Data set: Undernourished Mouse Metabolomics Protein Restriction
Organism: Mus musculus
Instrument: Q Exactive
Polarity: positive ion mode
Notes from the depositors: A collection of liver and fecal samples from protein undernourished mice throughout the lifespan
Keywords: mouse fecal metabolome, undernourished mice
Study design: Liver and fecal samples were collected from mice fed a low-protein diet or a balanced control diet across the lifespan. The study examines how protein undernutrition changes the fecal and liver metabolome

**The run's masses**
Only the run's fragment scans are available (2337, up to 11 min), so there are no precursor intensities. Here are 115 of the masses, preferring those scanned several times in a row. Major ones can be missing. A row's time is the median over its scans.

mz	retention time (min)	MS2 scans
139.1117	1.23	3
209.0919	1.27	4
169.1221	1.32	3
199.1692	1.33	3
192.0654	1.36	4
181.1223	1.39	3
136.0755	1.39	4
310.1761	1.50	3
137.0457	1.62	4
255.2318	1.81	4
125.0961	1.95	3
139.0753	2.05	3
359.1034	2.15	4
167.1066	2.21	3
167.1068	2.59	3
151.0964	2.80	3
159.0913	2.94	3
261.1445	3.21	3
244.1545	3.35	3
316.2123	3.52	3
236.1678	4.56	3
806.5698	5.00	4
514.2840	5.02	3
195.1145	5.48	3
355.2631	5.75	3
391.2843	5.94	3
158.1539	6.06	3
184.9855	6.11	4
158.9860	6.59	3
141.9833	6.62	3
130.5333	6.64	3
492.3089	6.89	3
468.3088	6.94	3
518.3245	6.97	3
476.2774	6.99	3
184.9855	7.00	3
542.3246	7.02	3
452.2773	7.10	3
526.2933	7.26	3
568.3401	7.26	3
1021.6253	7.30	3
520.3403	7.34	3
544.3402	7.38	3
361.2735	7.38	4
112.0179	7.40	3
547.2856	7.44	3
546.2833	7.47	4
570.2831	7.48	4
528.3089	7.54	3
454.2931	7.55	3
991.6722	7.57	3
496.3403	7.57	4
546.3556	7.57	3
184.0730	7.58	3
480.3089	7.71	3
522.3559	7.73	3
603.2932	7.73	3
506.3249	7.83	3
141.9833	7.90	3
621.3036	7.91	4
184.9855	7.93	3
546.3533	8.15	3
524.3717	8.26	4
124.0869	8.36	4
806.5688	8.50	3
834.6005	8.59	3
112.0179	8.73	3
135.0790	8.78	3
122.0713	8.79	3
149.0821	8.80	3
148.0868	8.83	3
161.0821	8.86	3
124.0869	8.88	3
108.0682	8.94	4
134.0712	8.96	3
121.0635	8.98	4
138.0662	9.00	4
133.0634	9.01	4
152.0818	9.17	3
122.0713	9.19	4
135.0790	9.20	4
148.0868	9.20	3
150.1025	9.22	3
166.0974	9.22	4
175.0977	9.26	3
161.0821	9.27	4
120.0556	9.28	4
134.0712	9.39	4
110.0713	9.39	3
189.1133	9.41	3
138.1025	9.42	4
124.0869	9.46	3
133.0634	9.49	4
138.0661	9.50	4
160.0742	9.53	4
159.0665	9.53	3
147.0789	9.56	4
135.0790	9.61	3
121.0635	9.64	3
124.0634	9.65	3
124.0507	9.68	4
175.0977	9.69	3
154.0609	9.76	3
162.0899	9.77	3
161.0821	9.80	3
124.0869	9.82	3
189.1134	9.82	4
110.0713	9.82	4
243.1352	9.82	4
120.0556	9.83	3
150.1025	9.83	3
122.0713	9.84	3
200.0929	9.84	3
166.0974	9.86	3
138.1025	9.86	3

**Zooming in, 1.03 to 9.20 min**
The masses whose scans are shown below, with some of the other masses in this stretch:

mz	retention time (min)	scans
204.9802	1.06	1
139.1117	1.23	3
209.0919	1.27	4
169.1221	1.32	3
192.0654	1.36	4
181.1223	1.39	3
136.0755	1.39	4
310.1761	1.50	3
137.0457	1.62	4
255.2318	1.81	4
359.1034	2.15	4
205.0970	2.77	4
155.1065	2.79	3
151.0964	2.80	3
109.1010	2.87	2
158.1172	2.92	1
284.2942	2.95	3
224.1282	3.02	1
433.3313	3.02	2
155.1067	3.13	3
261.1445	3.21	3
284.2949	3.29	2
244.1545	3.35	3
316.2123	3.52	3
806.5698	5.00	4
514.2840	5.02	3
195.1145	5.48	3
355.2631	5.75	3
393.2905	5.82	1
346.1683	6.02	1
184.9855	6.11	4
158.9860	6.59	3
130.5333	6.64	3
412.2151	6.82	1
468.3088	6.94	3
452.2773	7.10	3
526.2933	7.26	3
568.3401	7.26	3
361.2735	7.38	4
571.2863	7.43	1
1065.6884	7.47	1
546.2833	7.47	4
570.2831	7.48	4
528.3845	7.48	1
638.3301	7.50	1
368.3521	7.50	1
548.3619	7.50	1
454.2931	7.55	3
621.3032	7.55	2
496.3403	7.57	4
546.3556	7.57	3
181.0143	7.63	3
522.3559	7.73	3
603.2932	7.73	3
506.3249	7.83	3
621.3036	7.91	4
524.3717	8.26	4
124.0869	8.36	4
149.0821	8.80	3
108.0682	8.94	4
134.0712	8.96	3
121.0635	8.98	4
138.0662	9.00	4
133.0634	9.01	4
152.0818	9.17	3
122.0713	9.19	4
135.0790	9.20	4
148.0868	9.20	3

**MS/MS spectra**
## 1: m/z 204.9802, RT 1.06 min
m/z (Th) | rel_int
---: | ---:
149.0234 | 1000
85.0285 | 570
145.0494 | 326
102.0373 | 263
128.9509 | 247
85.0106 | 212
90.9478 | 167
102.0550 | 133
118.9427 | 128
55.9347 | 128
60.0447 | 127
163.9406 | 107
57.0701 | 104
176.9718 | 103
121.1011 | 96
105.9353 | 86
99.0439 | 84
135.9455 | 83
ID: Low-mass fragments fit 85.0285 C4H5O2+.

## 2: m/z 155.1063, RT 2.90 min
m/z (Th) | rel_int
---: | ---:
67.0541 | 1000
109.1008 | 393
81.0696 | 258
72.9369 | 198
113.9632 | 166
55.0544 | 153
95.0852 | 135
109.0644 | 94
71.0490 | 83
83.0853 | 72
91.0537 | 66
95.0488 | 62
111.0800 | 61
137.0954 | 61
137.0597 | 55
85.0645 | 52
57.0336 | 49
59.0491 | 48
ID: Likely formula C9H14O2 ([M+H]+, ion C9H15O2+). Estimated probability 0.83.
Peaks:
  55.0544 C4H7+
  57.0336 C3H5O+ (C6H10O lost)
  59.0491 C3H7O+ (C6H8O lost)
  67.0541 C5H7+ (C4H8O2 lost)
  71.0490 C4H7O+ (C5H8O lost)
  81.0696 C6H9+ (C3H6O2 lost)
  83.0853 C6H11+ (C3H4O2 lost)
  85.0645 C5H9O+ (C4H6O lost)
  91.0537 C7H7+
  95.0488 C6H7O+ (C3H8O lost)
  95.0852 C7H11+ (C2H4O2 lost)
  109.0644 C7H9O+ (C2H6O lost)
  109.1008 C8H13+ (CH2O2 lost)
  111.0800 C7H11O+ (C2H4O lost)
  137.0954 C9H13O+ (H2O lost)

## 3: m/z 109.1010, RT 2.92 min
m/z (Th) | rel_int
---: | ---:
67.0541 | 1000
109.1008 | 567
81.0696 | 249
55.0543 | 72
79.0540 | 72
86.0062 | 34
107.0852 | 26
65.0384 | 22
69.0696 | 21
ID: The ion is C8H13+. Estimated probability 1.00.
Peaks:
  55.0543 C4H7+ (C4H6 lost)
  67.0541 C5H7+ (C3H6 lost)
  79.0540 C6H7+ (C2H6 lost)
  81.0696 C6H9+ (C2H4 lost)
  109.1008 C8H13+ precursor

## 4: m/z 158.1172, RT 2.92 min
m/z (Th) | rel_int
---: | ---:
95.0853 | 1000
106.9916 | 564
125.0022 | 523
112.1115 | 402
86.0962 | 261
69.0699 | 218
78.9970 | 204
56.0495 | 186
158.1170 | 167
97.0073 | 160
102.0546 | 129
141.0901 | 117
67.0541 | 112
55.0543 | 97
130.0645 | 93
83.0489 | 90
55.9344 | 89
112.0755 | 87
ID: The ion is C8H16NO2+. Estimated probability 1.00.
Structure candidates for C8H15NO2 [M+H]+, most likely first:
  2-aminooct-4-enoic acid, CCCC=CCC(N)C(=O)O 0.12
  2-amino-6-methylhept-5-enoic acid, CC(C)=CCCC(N)C(=O)O 0.03
  other 0.85
Peaks:
  55.0543 C4H7+
  56.0495 C3H6N+
  67.0541 C5H7+ (C3H9NO2 lost)
  69.0699 C5H9+ (C3H7NO2 lost)
  83.0489 C5H7O+ (C3H9NO lost)
  86.0962 C5H12N+ (C3H4O2 lost)
  95.0853 C7H11+ (CH5NO2 lost)
  102.0546 C4H8NO2+ (C4H8 lost)
  112.0755 C6H10NO+ (C2H6O lost)
  112.1115 C7H14N+ (CH2O2 lost)
  141.0901 C8H13O2+ (NH3 lost)
  158.1170 C8H16NO2+ precursor

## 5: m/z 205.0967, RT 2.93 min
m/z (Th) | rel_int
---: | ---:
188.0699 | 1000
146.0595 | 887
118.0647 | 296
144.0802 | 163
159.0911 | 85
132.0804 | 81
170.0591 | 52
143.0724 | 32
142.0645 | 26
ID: Neutral formula C11H12N2O2 ([M+H]+); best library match Tryptophan, SMILES c1cccc2[nH]cc(CC(N)C(=O)O)c12. Alternative with the same formula: O=C(O)CNCc1c[nH]c2ccccc12. (Organoheterocyclic compounds / Indoles and derivatives).
Peaks:
  118.0647 C8H8N+ (C3H5NO2 lost)
  132.0804 C9H10N+ (C2H3NO2 lost)
  142.0645 C10H8N+ (CH5NO2 lost)
  144.0802 C10H10N+ (CH3NO2 lost)
  146.0595 C9H8NO+ (C2H5NO lost)
  159.0911 C10H11N2+ (CH2O2 lost)
  170.0591 C11H8NO+ (H2O + NH3 lost)
  188.0699 C11H10NO2+ (NH3 lost)

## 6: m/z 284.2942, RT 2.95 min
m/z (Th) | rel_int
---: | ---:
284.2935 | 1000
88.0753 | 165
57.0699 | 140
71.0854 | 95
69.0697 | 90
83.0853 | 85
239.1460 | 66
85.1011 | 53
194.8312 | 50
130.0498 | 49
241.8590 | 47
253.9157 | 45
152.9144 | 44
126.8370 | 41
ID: The ion is C18H38NO+. Estimated probability 0.98.
Structure candidates for C18H37NO [M+H]+, most likely first:
  4-tetradecylmorpholine, CCCCCCCCCCCCCCN1CCOCC1 0.10
  4-(6-methyltridecyl)morpholine, CCCCCCCC(C)CCCCCN1CCOCC1 0.06
  other 0.84
Peaks:
  57.0699 C4H9+
  69.0697 C5H9+
  71.0854 C5H11+
  83.0853 C6H11+
  85.1011 C6H13+
  88.0753 C4H10NO+
  284.2935 C18H38NO+ precursor

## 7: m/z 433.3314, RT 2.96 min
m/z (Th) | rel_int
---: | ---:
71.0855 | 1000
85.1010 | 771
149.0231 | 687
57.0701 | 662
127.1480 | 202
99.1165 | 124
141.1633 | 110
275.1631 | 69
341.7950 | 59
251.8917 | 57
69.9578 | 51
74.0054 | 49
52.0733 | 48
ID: The ion is C27H45O4+. Estimated probability 1.00. Class: Benzene and substituted derivatives.
Peaks:
  57.0701 C4H9+
  71.0855 C5H11+
  85.1010 C6H13+
  99.1165 C7H15+
  127.1480 C9H19+
  141.1633 C10H21+
  149.0231 C8H5O3+
  275.1631 C17H23O3+

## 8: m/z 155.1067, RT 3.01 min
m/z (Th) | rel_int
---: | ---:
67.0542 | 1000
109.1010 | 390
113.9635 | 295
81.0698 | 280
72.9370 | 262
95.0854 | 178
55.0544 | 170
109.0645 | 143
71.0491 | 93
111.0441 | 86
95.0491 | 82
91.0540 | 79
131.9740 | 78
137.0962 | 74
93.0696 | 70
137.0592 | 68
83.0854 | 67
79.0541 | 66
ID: Likely formula C9H14O2 ([M+H]+, ion C9H15O2+). Estimated probability 0.83.
Peaks:
  55.0544 C4H7+
  67.0542 C5H7+ (C4H8O2 lost)
  71.0491 C4H7O+ (C5H8O lost)
  79.0541 C6H7+ (C3H8O2 lost)
  81.0698 C6H9+ (C3H6O2 lost)
  83.0854 C6H11+ (C3H4O2 lost)
  91.0540 C7H7+
  93.0696 C7H9+ (C2H6O2 lost)
  95.0491 C6H7O+ (C3H8O lost)
  95.0854 C7H11+ (C2H4O2 lost)
  109.0645 C7H9O+ (C2H6O lost)
  109.1010 C8H13+ (CH2O2 lost)
  111.0441 C6H7O2+ (C3H8 lost)
  137.0962 C9H13O+ (H2O lost)

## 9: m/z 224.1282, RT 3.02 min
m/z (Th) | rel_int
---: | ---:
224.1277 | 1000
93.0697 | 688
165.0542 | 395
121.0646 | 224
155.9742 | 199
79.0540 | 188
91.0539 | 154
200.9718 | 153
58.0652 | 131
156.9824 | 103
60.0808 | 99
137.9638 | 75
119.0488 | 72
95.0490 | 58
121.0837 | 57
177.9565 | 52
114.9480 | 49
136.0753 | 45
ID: The ion is C12H18NO3+. Estimated probability 1.00.
Peaks:
  58.0652 C3H8N+
  60.0808 C3H10N+
  79.0540 C6H7+
  91.0539 C7H7+
  93.0697 C7H9+
  95.0490 C6H7O+
  119.0488 C8H7O+
  121.0646 C8H9O+
  136.0753 C8H10NO+ (C4H8O2 lost)
  165.0542 C9H9O3+ (C3H9N lost)
  224.1277 C12H18NO3+ precursor

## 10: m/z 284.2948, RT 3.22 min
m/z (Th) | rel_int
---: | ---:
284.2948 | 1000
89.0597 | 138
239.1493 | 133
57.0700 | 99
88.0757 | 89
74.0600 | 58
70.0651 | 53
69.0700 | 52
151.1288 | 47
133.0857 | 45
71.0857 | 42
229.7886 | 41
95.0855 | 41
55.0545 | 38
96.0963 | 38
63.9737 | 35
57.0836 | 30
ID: Likely formula C18H37NO ([M+H]+, ion C18H38NO+).

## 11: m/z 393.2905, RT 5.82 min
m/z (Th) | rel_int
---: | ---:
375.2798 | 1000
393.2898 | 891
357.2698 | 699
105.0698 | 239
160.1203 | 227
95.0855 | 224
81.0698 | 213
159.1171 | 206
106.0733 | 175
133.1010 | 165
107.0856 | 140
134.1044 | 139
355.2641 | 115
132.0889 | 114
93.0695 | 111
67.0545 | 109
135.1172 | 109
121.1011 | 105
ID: Tentative composition C24H39O4+. What was isolated is the M+2 isotope of that ion.

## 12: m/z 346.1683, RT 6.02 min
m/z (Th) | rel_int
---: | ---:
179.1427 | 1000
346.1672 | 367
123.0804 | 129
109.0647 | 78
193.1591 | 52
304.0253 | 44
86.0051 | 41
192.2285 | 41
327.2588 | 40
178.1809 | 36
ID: Tentative composition C16H28NO5S+. Estimated probability 0.54.
Peaks:
  86.0051 C3H4NS+
  109.0647 C7H9O+
  123.0804 C8H11O+
  179.1427 C12H19O+
  193.1591 C13H21O+
  346.1672 C16H28NO5S+ precursor

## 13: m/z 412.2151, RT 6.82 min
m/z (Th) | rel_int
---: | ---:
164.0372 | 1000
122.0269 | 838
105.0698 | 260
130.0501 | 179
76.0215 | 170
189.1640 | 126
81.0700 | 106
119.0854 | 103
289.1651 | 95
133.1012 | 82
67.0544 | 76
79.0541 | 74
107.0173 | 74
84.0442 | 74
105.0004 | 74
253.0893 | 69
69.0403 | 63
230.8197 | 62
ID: Likely formula C21H33NO5S ([M+H]+, ion C21H34NO5S+). Estimated probability 0.90.
Structure candidates for C21H33NO5S [M+H]+, most likely first:
  CCCCCCCC=CC=CC=CC(CC(=O)O)SCC(NC(C)=O)C(=O)O (in silico) 0.14
  CCCCCC=CC=CC=CC(CCCC(=O)O)SCC(NC(C)=O)C(=O)O (in silico) 0.03
  other 0.83
Peaks:
  67.0544 C5H7+
  76.0215 C2H6NS+
  79.0541 C6H7+
  81.0700 C6H9+
  84.0442 C4H6NO+
  105.0004 C3H5O2S+
  105.0698 C8H9+
  119.0854 C9H11+
  122.0269 C3H8NO2S+
  130.0501 C5H8NO3+
  133.1012 C10H13+
  164.0372 C5H10NO3S+
  189.1640 C14H21+
  253.0893 C13H17O3S+

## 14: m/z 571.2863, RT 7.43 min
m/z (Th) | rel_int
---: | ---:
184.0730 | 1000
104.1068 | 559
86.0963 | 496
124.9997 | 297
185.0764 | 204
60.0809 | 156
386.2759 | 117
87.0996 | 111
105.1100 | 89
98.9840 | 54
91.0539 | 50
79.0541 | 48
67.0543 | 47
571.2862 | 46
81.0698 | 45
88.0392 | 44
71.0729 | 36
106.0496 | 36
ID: A weak lead: LPS 22:6, C28H44NO9P, [M+H]+. What was isolated is the M+1 isotope of that ion. Estimated probability 0.58.

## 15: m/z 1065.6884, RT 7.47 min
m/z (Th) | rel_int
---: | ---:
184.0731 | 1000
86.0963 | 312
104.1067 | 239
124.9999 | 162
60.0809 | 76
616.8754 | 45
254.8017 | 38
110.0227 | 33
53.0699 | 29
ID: Likely the lipid LPC 18:1 (C26H52NO7P, [2M+Na]+). This ion alone may not settle the call. Estimated probability 0.77.
Peaks:
  60.0809 C3H10N+
  86.0963 C5H12N+
  104.1067 C5H14NO+

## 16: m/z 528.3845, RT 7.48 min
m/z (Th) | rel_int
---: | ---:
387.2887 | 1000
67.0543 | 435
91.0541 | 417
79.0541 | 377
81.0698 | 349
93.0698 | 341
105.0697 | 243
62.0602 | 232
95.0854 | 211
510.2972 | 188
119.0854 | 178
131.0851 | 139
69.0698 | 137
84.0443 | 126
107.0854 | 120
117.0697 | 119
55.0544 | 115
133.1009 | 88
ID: Likely formula C27H50N4O6 ([M+H]+, ion C27H51N4O6+). What was isolated is the M+1 isotope of that ion. Estimated probability 0.82.

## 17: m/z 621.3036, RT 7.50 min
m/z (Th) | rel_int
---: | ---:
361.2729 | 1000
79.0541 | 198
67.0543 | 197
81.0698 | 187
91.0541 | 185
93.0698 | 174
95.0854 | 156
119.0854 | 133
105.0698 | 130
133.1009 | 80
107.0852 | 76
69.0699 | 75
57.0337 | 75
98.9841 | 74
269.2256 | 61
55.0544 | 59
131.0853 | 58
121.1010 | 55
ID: A weak lead: LPI 20:4, C29H49O12P, [M+H]+. Estimated probability 0.55.
Peaks:
  55.0544 C4H7+
  57.0337 C3H5O+
  67.0543 C5H7+
  69.0699 C5H9+
  79.0541 C6H7+
  81.0698 C6H9+
  91.0541 C7H7+
  93.0698 C7H9+
  95.0854 C7H11+
  98.9841 H4O4P+
  105.0698 C8H9+
  107.0852 C8H11+
  119.0854 C9H11+
  121.1010 C9H13+
  131.0853 C10H11+
  133.1009 C10H13+
  269.2256 C20H29+
  361.2729 C23H37O3+

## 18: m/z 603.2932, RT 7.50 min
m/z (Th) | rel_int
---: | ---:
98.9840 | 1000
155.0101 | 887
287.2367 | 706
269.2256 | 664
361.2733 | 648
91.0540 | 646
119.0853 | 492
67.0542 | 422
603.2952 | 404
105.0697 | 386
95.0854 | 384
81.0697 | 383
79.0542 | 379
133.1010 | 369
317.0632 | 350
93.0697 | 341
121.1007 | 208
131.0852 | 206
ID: Tentative composition C29H48O11P+. Estimated probability 0.69.
Peaks:
  67.0542 C5H7+
  79.0542 C6H7+
  81.0697 C6H9+
  91.0540 C7H7+
  93.0697 C7H9+
  95.0854 C7H11+
  98.9840 H4O4P+
  105.0697 C8H9+
  119.0853 C9H11+
  121.1007 C9H13+
  131.0852 C10H11+
  133.1010 C10H13+
  155.0101 C3H8O5P+
  269.2256 C20H29+
  287.2367 C20H31O+
  317.0632 C9H18O10P+
  361.2733 C23H37O3+
  603.2952 C29H48O11P+ precursor

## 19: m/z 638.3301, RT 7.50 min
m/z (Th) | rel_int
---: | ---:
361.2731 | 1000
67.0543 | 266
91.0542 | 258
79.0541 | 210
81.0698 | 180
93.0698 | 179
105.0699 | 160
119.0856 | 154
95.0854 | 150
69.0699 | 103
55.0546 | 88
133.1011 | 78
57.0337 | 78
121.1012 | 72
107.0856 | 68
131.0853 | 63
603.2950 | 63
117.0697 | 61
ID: Elutes with scan 17, and together they fit one molecule, C29H49O12P, as [M+H]+ there and [M+NH4]+ here. A weak lead: LPI 20:4, C29H49O12P, [M+NH4]+. Estimated probability 0.53.
Peaks:
  55.0546 C4H7+
  57.0337 C3H5O+
  67.0543 C5H7+
  69.0699 C5H9+
  79.0541 C6H7+
  81.0698 C6H9+
  91.0542 C7H7+
  93.0698 C7H9+
  95.0854 C7H11+
  105.0699 C8H9+
  107.0856 C8H11+
  117.0697 C9H9+
  119.0856 C9H11+
  121.1012 C9H13+
  131.0853 C10H11+
  133.1011 C10H13+
  361.2731 C23H37O3+

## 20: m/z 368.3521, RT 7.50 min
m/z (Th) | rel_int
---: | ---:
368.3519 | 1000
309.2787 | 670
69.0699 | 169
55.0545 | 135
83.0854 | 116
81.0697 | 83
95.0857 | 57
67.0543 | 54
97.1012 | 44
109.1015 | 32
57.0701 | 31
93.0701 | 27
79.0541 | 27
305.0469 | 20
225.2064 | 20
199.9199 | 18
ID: A weak lead: FA 18:1 ester of choline, C23H46NO2, [M]+. Estimated probability 0.61.
Peaks:
  55.0545 C4H7+
  57.0701 C4H9+
  67.0543 C5H7+
  69.0699 C5H9+
  79.0541 C6H7+
  81.0697 C6H9+
  83.0854 C6H11+
  93.0701 C7H9+
  95.0857 C7H11+
  97.1012 C7H13+
  109.1015 C8H13+
  309.2787 C20H37O2+ (C3H9N lost)
  368.3519 C23H46NO2+ precursor

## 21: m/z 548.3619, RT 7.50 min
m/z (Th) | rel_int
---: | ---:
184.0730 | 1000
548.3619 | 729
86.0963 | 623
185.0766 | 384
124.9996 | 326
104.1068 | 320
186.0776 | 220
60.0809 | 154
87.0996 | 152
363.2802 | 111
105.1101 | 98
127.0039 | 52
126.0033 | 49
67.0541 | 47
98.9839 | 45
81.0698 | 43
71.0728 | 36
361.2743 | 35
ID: Low-mass fragments fit 104.1068 C5H14NO+, 86.0963 C5H12N+, 60.0809 C3H10N+. Possible markers: 104.1068 (choline).

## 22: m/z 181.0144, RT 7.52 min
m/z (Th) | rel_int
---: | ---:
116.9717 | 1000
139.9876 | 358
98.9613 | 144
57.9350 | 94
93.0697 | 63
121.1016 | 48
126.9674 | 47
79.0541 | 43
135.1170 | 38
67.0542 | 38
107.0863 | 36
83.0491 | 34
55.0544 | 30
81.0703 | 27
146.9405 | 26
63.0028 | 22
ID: Likely inorganic or metal-containing ion. Estimated probability 0.80.

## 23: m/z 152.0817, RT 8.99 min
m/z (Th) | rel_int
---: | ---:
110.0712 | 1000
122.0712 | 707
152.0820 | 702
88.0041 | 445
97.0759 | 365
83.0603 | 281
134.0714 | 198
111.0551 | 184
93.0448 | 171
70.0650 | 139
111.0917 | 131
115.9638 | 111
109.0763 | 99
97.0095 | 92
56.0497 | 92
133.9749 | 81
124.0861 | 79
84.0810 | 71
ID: The ion is C7H10N3O+. Estimated probability 1.00.
Peaks:
  56.0497 C3H6N+ (C4H4N2O lost)
  70.0650 C4H8N+ (C3H2N2O lost)
  83.0603 C4H7N2+ (C3H3NO lost)
  84.0810 C5H10N+ (C2N2O lost)
  93.0448 C5H5N2+ (C2H5NO lost)
  97.0759 C5H9N2+ (C2HNO lost)
  109.0763 C6H9N2+ (HNCO lost)
  110.0712 C5H8N3+ (C2H2O lost)
  111.0551 C5H7N2O+ (C2H3N lost)
  122.0712 C6H8N3+ (CH2O lost)
  124.0861 C6H10N3+ (CO lost)
  134.0714 C7H8N3+ (H2O lost)
  152.0820 C7H10N3O+ precursor

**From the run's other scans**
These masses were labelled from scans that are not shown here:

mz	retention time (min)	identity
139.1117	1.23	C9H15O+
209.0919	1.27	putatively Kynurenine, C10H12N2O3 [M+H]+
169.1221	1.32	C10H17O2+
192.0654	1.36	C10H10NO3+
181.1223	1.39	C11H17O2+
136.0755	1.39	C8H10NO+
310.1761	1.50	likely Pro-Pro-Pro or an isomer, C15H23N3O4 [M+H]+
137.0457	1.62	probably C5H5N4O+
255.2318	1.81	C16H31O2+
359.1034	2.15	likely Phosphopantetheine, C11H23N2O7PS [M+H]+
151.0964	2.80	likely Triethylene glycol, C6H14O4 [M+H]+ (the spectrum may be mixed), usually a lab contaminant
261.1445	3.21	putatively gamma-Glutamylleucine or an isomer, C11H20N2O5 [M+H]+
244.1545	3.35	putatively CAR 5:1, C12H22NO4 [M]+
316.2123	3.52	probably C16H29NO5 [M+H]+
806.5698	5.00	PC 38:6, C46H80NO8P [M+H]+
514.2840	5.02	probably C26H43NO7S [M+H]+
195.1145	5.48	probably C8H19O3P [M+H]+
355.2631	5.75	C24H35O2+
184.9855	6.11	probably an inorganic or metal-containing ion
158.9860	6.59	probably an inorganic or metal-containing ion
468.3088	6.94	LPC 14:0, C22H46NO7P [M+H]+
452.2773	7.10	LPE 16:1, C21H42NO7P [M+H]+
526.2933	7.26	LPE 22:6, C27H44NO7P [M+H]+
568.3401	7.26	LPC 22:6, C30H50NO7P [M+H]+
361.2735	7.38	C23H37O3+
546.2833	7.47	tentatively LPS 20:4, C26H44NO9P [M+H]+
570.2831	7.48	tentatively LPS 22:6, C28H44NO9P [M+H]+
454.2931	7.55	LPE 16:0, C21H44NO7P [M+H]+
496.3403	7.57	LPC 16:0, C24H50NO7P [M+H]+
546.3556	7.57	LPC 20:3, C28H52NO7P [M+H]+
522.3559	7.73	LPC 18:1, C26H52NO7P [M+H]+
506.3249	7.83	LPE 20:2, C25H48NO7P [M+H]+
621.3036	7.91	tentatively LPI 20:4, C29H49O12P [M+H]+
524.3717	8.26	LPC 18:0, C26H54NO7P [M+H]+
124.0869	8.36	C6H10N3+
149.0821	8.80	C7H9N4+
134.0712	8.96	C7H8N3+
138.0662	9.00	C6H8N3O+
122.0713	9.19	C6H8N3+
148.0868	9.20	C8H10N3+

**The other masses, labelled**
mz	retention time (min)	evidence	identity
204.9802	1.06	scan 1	unknown
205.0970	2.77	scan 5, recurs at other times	putatively Tryptophan or an isomer, C11H12N2O2 [M+H]+ (perhaps background, or a peak's tail)
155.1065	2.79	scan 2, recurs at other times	probably C9H14O2 [M+H]+ (perhaps background, or a peak's tail)
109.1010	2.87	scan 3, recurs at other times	C8H13+ (perhaps background, or a peak's tail)
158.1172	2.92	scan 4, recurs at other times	C8H16NO2+ (perhaps background, or a peak's tail)
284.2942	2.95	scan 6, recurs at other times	C18H38NO+ (perhaps background, or a peak's tail)
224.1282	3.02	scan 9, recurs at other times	C12H18NO3+ (perhaps background, or a peak's tail)
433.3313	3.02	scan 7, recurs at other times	C27H45O4+ (perhaps background, or a peak's tail)
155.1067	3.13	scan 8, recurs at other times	probably C9H14O2 [M+H]+ (perhaps background, or a peak's tail)
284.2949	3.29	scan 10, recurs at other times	probably C18H37NO [M+H]+ (perhaps background, or a peak's tail)
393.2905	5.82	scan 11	perhaps an isotope peak of C24H39O4+
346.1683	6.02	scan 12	tentatively C16H28NO5S+
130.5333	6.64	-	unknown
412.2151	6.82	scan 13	probably C21H33NO5S [M+H]+
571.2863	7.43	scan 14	perhaps an isotope peak of C28H45NO9P+
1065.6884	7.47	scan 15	likely LPC 18:1, C26H52NO7P [2M+Na]+
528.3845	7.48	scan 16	perhaps an isotope peak of C27H51N4O6+
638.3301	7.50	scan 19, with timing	probably [M+NH4]+ of the molecule that gives 621.3032 (tentatively LPI 20:4)
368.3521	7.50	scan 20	tentatively FA 18:1 ester of choline, C23H46NO2 [M]+
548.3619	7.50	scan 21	unknown
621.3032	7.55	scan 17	tentatively LPI 20:4, C29H49O12P [M+H]+
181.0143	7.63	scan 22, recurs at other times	probably an inorganic or metal-containing ion (perhaps background, or a peak's tail)
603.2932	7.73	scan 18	tentatively C29H48O11P+
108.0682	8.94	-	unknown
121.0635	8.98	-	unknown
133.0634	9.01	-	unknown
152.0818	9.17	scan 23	C7H10N3O+
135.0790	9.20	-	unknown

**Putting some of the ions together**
- At 7.55 min, 2 masses probably come from one molecule, tentatively LPI 20:4 (C29H49O12P): 621.3032 [M+H]+ and 638.3301 [M+NH4]+.